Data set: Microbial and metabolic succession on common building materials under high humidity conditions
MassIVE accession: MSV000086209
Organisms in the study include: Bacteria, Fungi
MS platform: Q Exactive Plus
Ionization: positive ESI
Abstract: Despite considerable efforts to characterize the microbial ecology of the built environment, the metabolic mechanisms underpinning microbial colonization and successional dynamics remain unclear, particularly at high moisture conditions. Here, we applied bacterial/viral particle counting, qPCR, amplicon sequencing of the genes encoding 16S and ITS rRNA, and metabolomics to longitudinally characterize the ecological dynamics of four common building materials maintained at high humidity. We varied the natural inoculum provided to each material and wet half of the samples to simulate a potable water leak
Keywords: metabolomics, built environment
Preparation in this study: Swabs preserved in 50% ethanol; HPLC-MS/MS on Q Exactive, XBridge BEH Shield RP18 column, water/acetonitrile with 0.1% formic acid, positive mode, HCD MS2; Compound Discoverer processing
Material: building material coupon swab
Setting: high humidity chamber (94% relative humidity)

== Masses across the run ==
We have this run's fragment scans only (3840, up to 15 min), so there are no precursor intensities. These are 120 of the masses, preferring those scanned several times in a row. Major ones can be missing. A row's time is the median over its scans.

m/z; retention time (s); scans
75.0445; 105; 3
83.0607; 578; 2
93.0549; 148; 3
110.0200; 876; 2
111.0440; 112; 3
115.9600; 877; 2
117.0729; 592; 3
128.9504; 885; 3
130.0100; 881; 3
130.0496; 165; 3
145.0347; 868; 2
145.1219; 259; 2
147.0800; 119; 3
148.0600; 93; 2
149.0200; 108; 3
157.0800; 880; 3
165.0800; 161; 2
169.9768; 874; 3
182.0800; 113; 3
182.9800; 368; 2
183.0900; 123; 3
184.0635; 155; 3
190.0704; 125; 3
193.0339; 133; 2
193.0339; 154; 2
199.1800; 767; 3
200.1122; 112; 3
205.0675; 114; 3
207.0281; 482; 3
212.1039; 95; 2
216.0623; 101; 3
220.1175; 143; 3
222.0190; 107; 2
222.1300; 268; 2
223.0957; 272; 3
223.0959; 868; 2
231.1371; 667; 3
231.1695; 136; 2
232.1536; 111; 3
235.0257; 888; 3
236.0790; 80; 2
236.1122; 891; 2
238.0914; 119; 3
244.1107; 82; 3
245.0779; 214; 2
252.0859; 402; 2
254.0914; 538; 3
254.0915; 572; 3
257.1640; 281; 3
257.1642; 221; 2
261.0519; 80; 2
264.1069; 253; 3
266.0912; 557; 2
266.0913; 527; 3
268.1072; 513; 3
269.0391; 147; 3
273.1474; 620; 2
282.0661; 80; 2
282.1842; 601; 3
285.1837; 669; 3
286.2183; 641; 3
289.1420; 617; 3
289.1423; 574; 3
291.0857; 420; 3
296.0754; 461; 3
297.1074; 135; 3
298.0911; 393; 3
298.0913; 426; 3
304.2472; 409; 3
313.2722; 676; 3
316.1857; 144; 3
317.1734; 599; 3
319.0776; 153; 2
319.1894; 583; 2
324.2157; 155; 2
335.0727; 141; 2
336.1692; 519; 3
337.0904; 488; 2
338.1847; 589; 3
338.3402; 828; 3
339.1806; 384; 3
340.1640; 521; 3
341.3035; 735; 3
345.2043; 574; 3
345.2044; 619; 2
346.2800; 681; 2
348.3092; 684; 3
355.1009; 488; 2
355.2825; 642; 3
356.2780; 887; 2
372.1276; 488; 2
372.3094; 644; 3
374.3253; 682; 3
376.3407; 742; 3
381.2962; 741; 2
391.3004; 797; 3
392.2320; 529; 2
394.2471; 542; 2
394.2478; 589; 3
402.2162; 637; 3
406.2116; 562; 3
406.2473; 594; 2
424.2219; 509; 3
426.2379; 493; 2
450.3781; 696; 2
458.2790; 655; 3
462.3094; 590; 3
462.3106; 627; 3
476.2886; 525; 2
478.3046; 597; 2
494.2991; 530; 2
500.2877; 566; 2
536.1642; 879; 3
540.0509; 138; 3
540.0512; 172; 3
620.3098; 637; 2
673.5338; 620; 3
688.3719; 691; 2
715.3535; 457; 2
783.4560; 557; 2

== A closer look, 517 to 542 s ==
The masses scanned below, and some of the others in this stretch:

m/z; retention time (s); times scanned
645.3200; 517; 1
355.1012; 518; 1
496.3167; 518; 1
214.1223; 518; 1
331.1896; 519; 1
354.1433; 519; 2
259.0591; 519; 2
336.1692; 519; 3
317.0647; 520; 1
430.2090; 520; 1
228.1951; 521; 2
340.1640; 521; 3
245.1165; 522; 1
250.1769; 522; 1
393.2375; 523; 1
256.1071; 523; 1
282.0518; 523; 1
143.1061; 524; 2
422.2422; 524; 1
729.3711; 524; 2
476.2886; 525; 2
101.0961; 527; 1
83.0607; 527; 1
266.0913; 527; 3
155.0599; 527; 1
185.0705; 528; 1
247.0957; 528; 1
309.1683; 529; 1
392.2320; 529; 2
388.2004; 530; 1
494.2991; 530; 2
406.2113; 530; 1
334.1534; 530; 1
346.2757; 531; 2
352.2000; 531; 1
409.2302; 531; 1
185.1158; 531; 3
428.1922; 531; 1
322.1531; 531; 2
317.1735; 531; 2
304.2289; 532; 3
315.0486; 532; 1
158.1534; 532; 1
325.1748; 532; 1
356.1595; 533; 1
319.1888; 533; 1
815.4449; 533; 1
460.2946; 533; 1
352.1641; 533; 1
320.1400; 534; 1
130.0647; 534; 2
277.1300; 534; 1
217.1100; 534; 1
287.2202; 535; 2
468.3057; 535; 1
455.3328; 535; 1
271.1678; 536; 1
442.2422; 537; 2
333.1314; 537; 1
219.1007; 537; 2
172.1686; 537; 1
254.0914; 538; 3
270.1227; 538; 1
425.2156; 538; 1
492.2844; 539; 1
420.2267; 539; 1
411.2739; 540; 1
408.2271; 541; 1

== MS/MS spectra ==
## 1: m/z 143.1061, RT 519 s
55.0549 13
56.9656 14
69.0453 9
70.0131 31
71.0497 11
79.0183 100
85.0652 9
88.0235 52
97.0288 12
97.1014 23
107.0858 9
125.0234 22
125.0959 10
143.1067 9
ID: Likely formula C8H14O2 ([M+H]+, ion C8H15O2+). Some main peaks are unassigned, so the spectrum may be mixed.

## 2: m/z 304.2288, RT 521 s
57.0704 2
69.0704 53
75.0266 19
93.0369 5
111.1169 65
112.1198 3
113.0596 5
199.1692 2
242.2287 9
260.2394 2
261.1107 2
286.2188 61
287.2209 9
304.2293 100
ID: Precursor loses H2O to 286.2188. Low-mass fragments fit 113.0596 C6H9O2+, 111.1169 C8H15+, 69.0704 C5H9+. Ranked ion formulas (unconfirmed): C16H34NO2S+, score 0.44. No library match.

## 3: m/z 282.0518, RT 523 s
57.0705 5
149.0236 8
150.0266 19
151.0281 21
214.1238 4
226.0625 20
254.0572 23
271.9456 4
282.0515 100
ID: Precursor loses CO to 254.0572. Low-mass fragments fit 57.0705 C4H9+. Formula: undetermined. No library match.

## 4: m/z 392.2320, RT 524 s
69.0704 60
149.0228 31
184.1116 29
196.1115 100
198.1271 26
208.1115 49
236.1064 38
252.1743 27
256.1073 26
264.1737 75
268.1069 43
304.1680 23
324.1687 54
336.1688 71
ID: Likely formula C24H29N3O2 ([M+H]+, ion C24H30N3O2+). (p = 0.98). Likely class: Carboxylic acids and derivatives.
Structure candidates for C24H29N3O2 [M+H]+, most likely first:
Neoechinulin D, C=CC(C)(C)c1[nH]c2cc(CC=C(C)C)ccc2c1C=C1N=C(O)C(C)N=C1O: 7%
isoechinulin A, C=CC(C)(C)c1[nH]c2ccc(CC=C(C)C)cc2c1C=C1NC(=O)C(C)NC1=O: 6%
variecolorin G, C=CC(C)(C)c1[nH]c2c(CC=C(C)C)cccc2c1C=C1N=C(O)C(C)N=C1O: 3%
not listed: 84%
Peak formulas, by exact mass:
69.0704 C5H9+
184.1116 C13H14N+
196.1115 C14H14N+ (loss of C10H16N2O2)
198.1271 C14H16N+ (loss of C10H14N2O2)
208.1115 C15H14N+ (loss of C9H16N2O2)
236.1064 C16H14NO+ (loss of C8H16N2O)
252.1743 C18H22N+ (loss of C6H8N2O2)
256.1073 C14H14N3O2+ (loss of C10H16)
264.1737 C19H22N+ (loss of C5H8N2O2)
268.1069 C15H14N3O2+ (loss of C9H16)

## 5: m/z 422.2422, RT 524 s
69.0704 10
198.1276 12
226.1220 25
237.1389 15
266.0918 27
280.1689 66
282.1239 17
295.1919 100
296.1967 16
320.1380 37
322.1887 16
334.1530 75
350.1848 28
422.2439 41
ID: Likely formula C25H31N3O3 ([M+H]+, ion C25H32N3O3+). (p = 0.96).
Peak formulas, by exact mass:
69.0704 C5H9+
198.1276 C14H16N+
226.1220 C15H16NO+ (loss of C10H16N2O2)
237.1389 C16H17N2+ (loss of C9H15NO3)
266.0918 C15H12N3O2+ (loss of C10H20O)
280.1689 C19H22NO+ (loss of C6H10N2O2)
282.1239 C16H16N3O2+ (loss of C9H16O)
295.1919 C20H25NO+•
320.1380 C19H18N3O2+ (loss of C6H14O)
350.1848 C21H24N3O2+ (loss of C4H8O)
422.2439 C25H32N3O3+ (precursor)

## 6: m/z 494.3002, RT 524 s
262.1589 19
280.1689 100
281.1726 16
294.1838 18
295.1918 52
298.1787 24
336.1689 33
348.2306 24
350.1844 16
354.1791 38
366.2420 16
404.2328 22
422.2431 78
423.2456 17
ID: Likely formula C29H39N3O4 ([M+H]+, ion C29H40N3O4+). (p = 0.94).
Peak formulas, by exact mass:
262.1589 C19H20N+
280.1689 C19H22NO+
294.1838 C20H24NO+
295.1918 C17H27O4+ (loss of C12H13N3)
298.1787 C19H24NO2+ (loss of C10H16N2O2)
348.2306 C24H30NO+ (loss of C5H10N2O3)
366.2420 C24H32NO2+ (loss of C5H8N2O2)
404.2328 C25H30N3O2+ (loss of C4H10O2)
422.2431 C25H32N3O3+ (loss of C4H8O)

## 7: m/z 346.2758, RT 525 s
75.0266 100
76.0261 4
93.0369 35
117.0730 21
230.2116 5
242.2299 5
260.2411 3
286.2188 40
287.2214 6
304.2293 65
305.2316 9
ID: Precursor loses C3H6 to 304.2293. Ranked ion formulas (unconfirmed): C19H40NO2S+, score 0.11. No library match.

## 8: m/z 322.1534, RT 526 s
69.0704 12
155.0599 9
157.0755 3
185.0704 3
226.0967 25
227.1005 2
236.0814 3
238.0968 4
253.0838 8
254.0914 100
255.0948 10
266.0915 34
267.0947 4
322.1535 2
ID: [M+H]+ of C19H19N3O2; best candidate, uncertain: C=CC(C)(C)c1[nH]c2ccccc2c1C=c1nc(O)c(=C)[nH]c1=O. (p = 0.70). Likely class: Indoles and derivatives.
Structure candidates for C19H19N3O2 [M+H]+, most likely first:
C=CC(C)(C)c1[nH]c2ccccc2c1C=c1nc(O)c(=C)[nH]c1=O: 70%
not listed: 30%
Peak formulas, by exact mass:
69.0704 C5H9+
155.0599 C10H7N2+ (loss of C9H13NO2)
226.0967 C13H12N3O+ (loss of C6H8O)
238.0968 C14H12N3O+ (loss of C5H8O)
254.0914 C14H12N3O2+ (loss of C5H8)
266.0915 C15H12N3O2+ (loss of C4H8)
322.1535 C19H20N3O2+ (precursor)

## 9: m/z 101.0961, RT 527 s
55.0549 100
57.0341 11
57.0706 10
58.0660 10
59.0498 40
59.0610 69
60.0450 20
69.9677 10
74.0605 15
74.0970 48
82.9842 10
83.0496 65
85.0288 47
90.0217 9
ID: Likely formula C6H12O ([M+H]+, ion C6H13O+).

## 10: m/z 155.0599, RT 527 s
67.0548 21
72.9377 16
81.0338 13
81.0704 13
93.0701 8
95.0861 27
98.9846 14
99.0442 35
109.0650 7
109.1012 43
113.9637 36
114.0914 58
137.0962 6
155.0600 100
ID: Low-mass fragments fit 109.0650 C7H9O+, 81.0704 C6H9+, 81.0338 C5H5O+. Formula: undetermined. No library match.

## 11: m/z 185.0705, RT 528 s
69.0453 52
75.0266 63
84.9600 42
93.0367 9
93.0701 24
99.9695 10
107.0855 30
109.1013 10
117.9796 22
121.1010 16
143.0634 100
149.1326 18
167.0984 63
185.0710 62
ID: Low-mass fragments fit 121.1010 C9H13+, 107.0855 C8H11+, 93.0701 C7H9+, 69.0453 C3H5N2+. Formula: undetermined. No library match.

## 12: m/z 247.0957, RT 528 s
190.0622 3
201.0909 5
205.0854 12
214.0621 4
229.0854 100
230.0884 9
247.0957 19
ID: Likely formula C14H14O4 ([M+H]+, ion C14H15O4+). (p = 0.98).
Structure candidates for C14H14O4 [M+H]+, most likely first:
Torachrysone, COc1cc(O)c2c(O)c(C(C)=O)c(C)cc2c1: 11%
COc1cc(OC)c2c(O)c(C(C)=O)ccc2c1 (in silico): 9%
1-(1-hydroxy-3,8-dimethoxynaphthalen-2-yl)ethanone, COc1cc2cccc(OC)c2c(O)c1C(C)=O: 5%
not listed: 75%
Peak formulas, by exact mass:
201.0909 C13H13O2+ (loss of CH2O2)
205.0854 C12H13O3+ (loss of C2H2O)
229.0854 C14H13O3+ (loss of H2O)
247.0957 C14H15O4+ (precursor)

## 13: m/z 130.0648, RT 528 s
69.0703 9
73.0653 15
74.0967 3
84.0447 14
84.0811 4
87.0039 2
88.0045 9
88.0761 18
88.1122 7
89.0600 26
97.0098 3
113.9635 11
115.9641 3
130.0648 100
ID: Best ion formula, uncertain: C9H8N+. Possibly formed in the source.

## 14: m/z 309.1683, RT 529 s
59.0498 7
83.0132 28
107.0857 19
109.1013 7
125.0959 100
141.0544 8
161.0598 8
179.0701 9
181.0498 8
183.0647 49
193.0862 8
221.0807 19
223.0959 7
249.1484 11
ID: Likely formula C17H24O5 ([M+H]+, ion C17H25O5+). (p = 0.93).
Structure candidates for C17H24O5 [M+H]+, most likely first:
Neovasinin, CCC(C)C=C(C)C1OCc2c(oc(=O)c(C)c2O)C1(C)O: 25%
Penpolonin E, CCC(C)C(O)C(C)=CC1(C)OCc2c1oc(=O)c(C)c2O: 9%
not listed: 66%
Peak formulas, by exact mass:
59.0498 C3H7O+
83.0132 C4H3O2+
107.0857 C8H11+
109.1013 C8H13+
125.0959 C8H13O+ (loss of C9H12O4)
141.0544 C7H9O3+ (loss of C10H16O2)
161.0598 C10H9O2+ (loss of C7H16O3)
179.0701 C10H11O3+ (loss of C7H14O2)
181.0498 C9H9O4+ (loss of C8H16O)
183.0647 C9H11O4+ (loss of C8H14O)
193.0862 C11H13O3+ (loss of C6H12O2)
221.0807 C12H13O4+ (loss of C5H12O)
223.0959 C12H15O4+ (loss of C5H10O)
249.1484 C15H21O3+ (loss of C2H4O2)

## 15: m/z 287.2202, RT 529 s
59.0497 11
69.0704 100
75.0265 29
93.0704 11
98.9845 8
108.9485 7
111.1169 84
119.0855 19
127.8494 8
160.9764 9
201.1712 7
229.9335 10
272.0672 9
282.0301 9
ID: Likely formula C16H30O4 ([M+H]+, ion C16H31O4+). A better scan would help confirm this. (p = 0.80).
Structure candidates for C16H30O4 [M+H]+, most likely first:
2,2,4-Trimethyl-1,3-pentadienol diisobutyrate, CC(C)C(=O)OCC(C)(C)C(OC(=O)C(C)C)C(C)C: 25%
not listed: 75%
Peak formulas, by exact mass:
59.0497 C3H7O+
69.0704 C5H9+
93.0704 C7H9+
111.1169 C8H15+ (loss of C8H16O4)
119.0855 C9H11+

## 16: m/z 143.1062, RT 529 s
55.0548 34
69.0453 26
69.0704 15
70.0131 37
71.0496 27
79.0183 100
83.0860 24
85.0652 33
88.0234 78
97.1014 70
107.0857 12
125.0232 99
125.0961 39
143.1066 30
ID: Likely formula C8H14O2 ([M+H]+, ion C8H15O2+).

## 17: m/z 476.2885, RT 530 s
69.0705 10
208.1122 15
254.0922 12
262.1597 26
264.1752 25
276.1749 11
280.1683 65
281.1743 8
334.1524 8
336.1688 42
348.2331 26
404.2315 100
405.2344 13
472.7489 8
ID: Likely formula C29H37N3O3 ([M+H]+, ion C29H38N3O3+). (p = 0.87).
Peak formulas, by exact mass:
69.0705 C5H9+
208.1122 C15H14N+
254.0922 C14H12N3O2+
262.1597 C19H20N+
264.1752 C19H22N+
276.1749 C20H22N+
280.1683 C19H22NO+ (loss of C10H16N2O2)
348.2331 C24H30NO+ (loss of C5H8N2O2)
404.2315 C25H30N3O2+ (loss of C4H8O)

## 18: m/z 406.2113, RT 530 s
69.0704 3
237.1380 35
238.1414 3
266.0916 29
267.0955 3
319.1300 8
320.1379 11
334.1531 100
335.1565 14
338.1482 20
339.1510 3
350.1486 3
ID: Composition C24H28N3O3+; not identified further. A better scan would help confirm this.

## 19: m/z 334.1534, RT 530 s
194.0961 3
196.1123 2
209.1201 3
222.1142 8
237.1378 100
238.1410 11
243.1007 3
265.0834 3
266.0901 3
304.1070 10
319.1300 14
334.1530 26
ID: Best ion formula, uncertain: C20H20N3O2+. Possibly formed in the source. (p = 0.88).
Peak formulas, by exact mass:
237.1378 C16H17N2+ (loss of C4H3NO2)
304.1070 C18H14N3O2+ (loss of C2H6)
319.1300 C19H17N3O2+•
334.1530 C20H20N3O2+ (precursor)

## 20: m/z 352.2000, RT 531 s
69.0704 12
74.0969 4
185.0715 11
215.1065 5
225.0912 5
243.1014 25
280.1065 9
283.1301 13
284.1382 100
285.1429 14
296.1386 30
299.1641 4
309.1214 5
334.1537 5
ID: Likely formula C21H25N3O2 ([M+H]+, ion C21H26N3O2+). (p = 0.82).
Peak formulas, by exact mass:
69.0704 C5H9+
74.0969 C4H12N+
185.0715 C11H9N2O+ (loss of C10H17NO)
215.1065 C14H15O2+ (loss of C7H11N3)
225.0912 C15H13O2+ (loss of C6H13N3)
243.1014 C13H13N3O2+•
284.1382 C16H18N3O2+ (loss of C5H8)
296.1386 C17H18N3O2+ (loss of C4H8)

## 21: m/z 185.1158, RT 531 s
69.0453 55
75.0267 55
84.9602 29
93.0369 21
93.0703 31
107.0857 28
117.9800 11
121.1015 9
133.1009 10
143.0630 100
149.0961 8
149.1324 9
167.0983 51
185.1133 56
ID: Low-mass fragments fit 133.1009 C10H13+, 121.1015 C9H13+, 107.0857 C8H11+, 93.0703 C7H9+. Formula: undetermined. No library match.

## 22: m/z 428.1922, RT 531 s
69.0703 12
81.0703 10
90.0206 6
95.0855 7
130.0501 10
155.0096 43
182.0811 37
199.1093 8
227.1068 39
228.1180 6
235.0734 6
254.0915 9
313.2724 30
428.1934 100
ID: Likely formula C24H27N3O3 ([M+Na]+, ion C24H27N3NaO3+). Another ion of the same compound would help confirm this. (p = 0.83).
Peak formulas, by exact mass:
69.0703 C5H9+
81.0703 C6H9+
95.0855 C7H11+
130.0501 C5H8NO3+
182.0811 C9H12NO3+
199.1093 C12H16NaO+
227.1068 C15H15O2+
235.0734 C14H12NaO2+ (loss of C10H15N3O)
254.0915 C14H12N3O2+ (loss of C10H15NaO)
428.1934 C24H27N3NaO3+ (precursor)

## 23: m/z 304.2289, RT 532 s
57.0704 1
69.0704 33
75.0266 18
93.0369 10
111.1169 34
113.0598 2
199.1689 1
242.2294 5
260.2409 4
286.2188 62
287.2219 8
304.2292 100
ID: Precursor loses H2O to 286.2188. Low-mass fragments fit 111.1169 C8H15+, 69.0704 C5H9+. Ranked ion formulas (unconfirmed): C16H34NO2S+, score 0.50. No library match.

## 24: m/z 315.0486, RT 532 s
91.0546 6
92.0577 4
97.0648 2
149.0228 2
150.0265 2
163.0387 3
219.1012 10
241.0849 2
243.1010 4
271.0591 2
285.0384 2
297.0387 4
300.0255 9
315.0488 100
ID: Composition C16H11O7+; not identified further.

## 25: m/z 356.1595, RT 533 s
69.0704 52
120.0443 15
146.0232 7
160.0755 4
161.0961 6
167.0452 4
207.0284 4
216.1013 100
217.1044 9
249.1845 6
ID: [M+H]+ of C19H21N3O4; best candidate, uncertain: Golmaenone, C=CC(C)(C)C(=O)Nc1ccccc1C(=O)C=C1NC(=O)C(C)NC1=O. (p = 0.65).
Structure candidates for C19H21N3O4 [M+H]+, most likely first:
Golmaenone, C=CC(C)(C)C(=O)Nc1ccccc1C(=O)C=C1NC(=O)C(C)NC1=O: 65%
not listed: 35%
Peak formulas, by exact mass:
69.0704 C5H9+
120.0443 C7H6NO+
160.0755 C10H10NO+ (loss of C9H12N2O3)
161.0961 C11H13O+ (loss of C8H9N3O3)
216.1013 C13H14NO2+ (loss of C6H8N2O2)

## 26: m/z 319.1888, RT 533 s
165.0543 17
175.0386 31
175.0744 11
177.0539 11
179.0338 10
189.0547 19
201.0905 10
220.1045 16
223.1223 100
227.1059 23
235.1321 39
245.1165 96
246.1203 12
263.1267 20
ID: Likely formula C19H26O4 ([M+H]+, ion C19H27O4+). (p = 0.73).
Peak formulas, by exact mass:
165.0543 C9H9O3+ (loss of C10H18O)
175.0386 C10H7O3+ (loss of C9H20O)
175.0744 C11H11O2+ (loss of C8H16O2)
177.0539 C10H9O3+ (loss of C9H18O)
179.0338 C9H7O4+ (loss of C10H20)
189.0547 C11H9O3+ (loss of C8H18O)
201.0905 C13H13O2+ (loss of C6H14O2)
235.1321 C14H19O3+ (loss of C5H8O)
245.1165 C15H17O3+ (loss of C4H10O)
263.1267 C15H19O4+ (loss of C4H8)

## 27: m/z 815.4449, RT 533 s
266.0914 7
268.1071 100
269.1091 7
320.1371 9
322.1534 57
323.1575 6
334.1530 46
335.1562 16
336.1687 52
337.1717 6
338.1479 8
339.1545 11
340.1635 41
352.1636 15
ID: Best ion formula, uncertain: C48H59N6O6+. Another ion of the same compound would help confirm this. (p = 0.57).
Peak formulas, by exact mass:
266.0914 C15H12N3O2+
268.1071 C15H14N3O2+
339.1545 C16H23N2O6+

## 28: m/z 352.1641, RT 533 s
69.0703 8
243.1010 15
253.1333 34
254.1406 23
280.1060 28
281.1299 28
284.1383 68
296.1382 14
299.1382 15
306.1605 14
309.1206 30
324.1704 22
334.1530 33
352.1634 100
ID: Precursor loses CO to 324.1704, CH2O2 to 306.1605. Low-mass fragments fit 69.0703 C5H9+. Formula: undetermined. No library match.

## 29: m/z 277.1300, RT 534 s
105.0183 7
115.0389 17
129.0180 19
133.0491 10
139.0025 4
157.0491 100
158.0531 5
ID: Likely formula C16H18N2O ([M+Na]+, ion C16H18N2NaO+). Another ion of the same compound would help confirm this. (p = 0.72).
Peak formulas, by exact mass:
115.0389 C6H6NNa+•
129.0180 C6H4NNaO+•
157.0491 C8H8NNaO+•

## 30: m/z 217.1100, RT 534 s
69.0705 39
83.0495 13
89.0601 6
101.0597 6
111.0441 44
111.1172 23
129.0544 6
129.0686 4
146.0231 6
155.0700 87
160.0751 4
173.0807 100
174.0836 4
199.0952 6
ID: Low-mass fragments fit 111.1172 C8H15+, 83.0495 C5H7O+, 69.0705 C5H9+. Formula: undetermined. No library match.

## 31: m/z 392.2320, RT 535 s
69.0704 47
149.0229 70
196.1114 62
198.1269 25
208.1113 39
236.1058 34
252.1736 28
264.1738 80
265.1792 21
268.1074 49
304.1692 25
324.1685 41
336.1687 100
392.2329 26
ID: Likely formula C24H29N3O2 ([M+H]+, ion C24H30N3O2+). (p = 0.99). Likely class: Carboxylic acids and derivatives.
Structure candidates for C24H29N3O2 [M+H]+, most likely first:
Neoechinulin D, C=CC(C)(C)c1[nH]c2cc(CC=C(C)C)ccc2c1C=C1N=C(O)C(C)N=C1O: 7%
isoechinulin A, C=CC(C)(C)c1[nH]c2ccc(CC=C(C)C)cc2c1C=C1NC(=O)C(C)NC1=O: 6%
variecolorin G, C=CC(C)(C)c1[nH]c2c(CC=C(C)C)cccc2c1C=C1N=C(O)C(C)N=C1O: 3%
not listed: 84%
Peak formulas, by exact mass:
69.0704 C5H9+
196.1114 C14H14N+ (loss of C10H16N2O2)
198.1269 C14H16N+ (loss of C10H14N2O2)
208.1113 C15H14N+ (loss of C9H16N2O2)
236.1058 C16H14NO+ (loss of C8H16N2O)
252.1736 C18H22N+ (loss of C6H8N2O2)
264.1738 C19H22N+ (loss of C5H8N2O2)
268.1074 C15H14N3O2+ (loss of C9H16)
304.1692 C21H22NO+ (loss of C3H8N2O)
392.2329 C24H30N3O2+ (precursor)

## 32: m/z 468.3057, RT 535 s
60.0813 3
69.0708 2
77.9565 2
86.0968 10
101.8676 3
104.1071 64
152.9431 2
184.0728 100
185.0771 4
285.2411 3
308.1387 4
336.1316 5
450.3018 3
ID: LPC 14:0, C22H46NO7P, [M+H]+; lysophosphatidylcholine by its class-specific fragments.
Peak formulas, by exact mass:
86.0968 C5H12N+
104.1071 C5H14NO+
184.0728 C5H15NO4P+

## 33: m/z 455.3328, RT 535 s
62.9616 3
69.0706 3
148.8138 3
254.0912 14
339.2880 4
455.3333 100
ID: Best ion formula, uncertain: C24H48NaO6+. Another ion of the same compound would help confirm this.

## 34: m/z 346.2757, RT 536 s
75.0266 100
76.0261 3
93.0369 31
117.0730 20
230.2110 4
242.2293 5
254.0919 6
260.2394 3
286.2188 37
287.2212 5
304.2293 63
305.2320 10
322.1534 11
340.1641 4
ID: Precursor loses C3H6 to 304.2293. Ranked ion formulas (unconfirmed): C19H40NO2S+, score 0.24. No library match.

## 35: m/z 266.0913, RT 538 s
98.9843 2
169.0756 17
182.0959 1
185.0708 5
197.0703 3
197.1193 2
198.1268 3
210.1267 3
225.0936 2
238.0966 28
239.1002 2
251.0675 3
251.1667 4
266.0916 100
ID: Likely formula C15H11N3O2 ([M+H]+, ion C15H12N3O2+). A better scan would help confirm this. (p = 0.81).
Structure candidates for C15H11N3O2 [M+H]+, most likely first:
Cc1cc(=O)c2c(ccc3[nH]c(-c4ccco4)nc32)[nH]1: 11%
7-amino-2-(2-aminophenyl)quinoline-5,8-dione, NC1=CC(=O)c2ccc(-c3ccccc3N)nc2C1=O: 4%
not listed: 85%
Peak formulas, by exact mass:
169.0756 C11H9N2+ (loss of C4H3NO2)
185.0708 C11H9N2O+ (loss of C4H3NO)
197.0703 C12H9N2O+ (loss of C3H3NO)
238.0966 C14H12N3O+ (loss of CO)
266.0916 C15H12N3O2+ (precursor)

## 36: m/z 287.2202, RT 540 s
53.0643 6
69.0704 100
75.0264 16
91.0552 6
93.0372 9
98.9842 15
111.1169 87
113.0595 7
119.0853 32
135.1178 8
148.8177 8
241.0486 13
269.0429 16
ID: Likely formula C16H30O4 ([M+H]+, ion C16H31O4+). A better scan would help confirm this. (p = 0.76).
Peak formulas, by exact mass:
69.0704 C5H9+
111.1169 C8H15+ (loss of C8H16O4)
113.0595 C6H9O2+ (loss of C10H22O2)
119.0853 C9H11+
135.1178 C10H15+

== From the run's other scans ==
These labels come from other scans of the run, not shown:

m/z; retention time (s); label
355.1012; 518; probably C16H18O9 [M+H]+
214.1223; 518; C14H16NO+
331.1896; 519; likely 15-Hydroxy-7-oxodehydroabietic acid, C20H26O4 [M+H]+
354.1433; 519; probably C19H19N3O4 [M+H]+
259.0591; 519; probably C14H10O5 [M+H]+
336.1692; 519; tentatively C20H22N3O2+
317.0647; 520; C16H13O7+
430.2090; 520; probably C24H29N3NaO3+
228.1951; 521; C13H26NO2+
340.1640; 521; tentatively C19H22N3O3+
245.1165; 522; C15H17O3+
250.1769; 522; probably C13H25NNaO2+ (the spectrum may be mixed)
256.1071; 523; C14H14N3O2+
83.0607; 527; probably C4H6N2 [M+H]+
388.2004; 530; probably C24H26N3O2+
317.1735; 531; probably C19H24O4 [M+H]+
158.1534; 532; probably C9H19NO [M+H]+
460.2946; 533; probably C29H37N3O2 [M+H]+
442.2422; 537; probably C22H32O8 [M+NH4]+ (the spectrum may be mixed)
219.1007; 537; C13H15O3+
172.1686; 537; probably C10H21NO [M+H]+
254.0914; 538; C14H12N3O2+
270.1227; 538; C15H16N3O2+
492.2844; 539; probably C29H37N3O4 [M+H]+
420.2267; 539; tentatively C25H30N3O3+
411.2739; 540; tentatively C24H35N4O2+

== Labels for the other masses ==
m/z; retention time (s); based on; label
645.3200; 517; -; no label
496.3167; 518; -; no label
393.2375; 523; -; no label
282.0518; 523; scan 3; no label
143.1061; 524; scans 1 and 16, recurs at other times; probably C8H14O2 [M+H]+ (the spectrum may be mixed) (perhaps background, or a peak's tail)
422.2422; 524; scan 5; probably C25H31N3O3 [M+H]+
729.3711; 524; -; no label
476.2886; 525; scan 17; probably C29H37N3O3 [M+H]+
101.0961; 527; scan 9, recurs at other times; probably C6H12O [M+H]+ (perhaps background, or a peak's tail)
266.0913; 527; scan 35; probably C15H11N3O2 [M+H]+
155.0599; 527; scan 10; no label
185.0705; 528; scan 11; no label
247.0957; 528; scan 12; probably C14H14O4 [M+H]+
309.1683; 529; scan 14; probably C17H24O5 [M+H]+
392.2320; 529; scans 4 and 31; probably C24H29N3O2 [M+H]+
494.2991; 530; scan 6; probably C29H39N3O4 [M+H]+
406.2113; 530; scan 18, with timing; probably [M+H]+ of the molecule that gives 428.1922 (C24H27N3O3)
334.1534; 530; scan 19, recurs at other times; tentatively C20H20N3O2+ (perhaps background, or a peak's tail)
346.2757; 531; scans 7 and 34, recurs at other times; no label (perhaps background, or a peak's tail)
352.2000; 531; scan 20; probably C21H25N3O2 [M+H]+
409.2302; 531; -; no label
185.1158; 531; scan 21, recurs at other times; no label (perhaps background, or a peak's tail)
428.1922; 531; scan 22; probably C24H27N3O3 [M+Na]+
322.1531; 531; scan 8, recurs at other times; tentatively C=CC(C)(C)c1[nH]c2ccccc2c1C=c1nc(O)c(=C)[nH]c1=O, C19H19N3O2 [M+H]+ (perhaps background, or a peak's tail)
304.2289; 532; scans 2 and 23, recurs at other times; no label (perhaps background, or a peak's tail)
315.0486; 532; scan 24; probably C16H11O7+
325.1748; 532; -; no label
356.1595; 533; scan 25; tentatively Golmaenone, C19H21N3O4 [M+H]+
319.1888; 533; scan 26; probably C19H26O4 [M+H]+
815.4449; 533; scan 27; tentatively C48H59N6O6+
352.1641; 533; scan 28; no label
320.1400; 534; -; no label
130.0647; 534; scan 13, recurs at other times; tentatively C9H8N+ (perhaps background, or a peak's tail)
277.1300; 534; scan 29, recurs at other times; probably C16H18N2O [M+Na]+ (perhaps background, or a peak's tail)
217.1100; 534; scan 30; no label
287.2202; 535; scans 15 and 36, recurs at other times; probably C16H30O4 [M+H]+ (perhaps background, or a peak's tail)
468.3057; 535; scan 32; LPC 14:0, C22H46NO7P [M+H]+
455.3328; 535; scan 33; tentatively C24H48NaO6+
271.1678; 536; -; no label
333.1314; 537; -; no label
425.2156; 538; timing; probably [M+H]+ of the molecule that gives 442.2422 (C22H32O8)
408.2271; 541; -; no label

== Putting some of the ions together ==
- At 531 s, 2 masses probably come from one molecule, C24H27N3O3: 428.1922 [M+Na]+ and 406.2113 [M+H]+.
- At 537 s, 2 masses probably come from one molecule, C22H32O8: 442.2422 [M+NH4]+ and 425.2156 [M+H]+.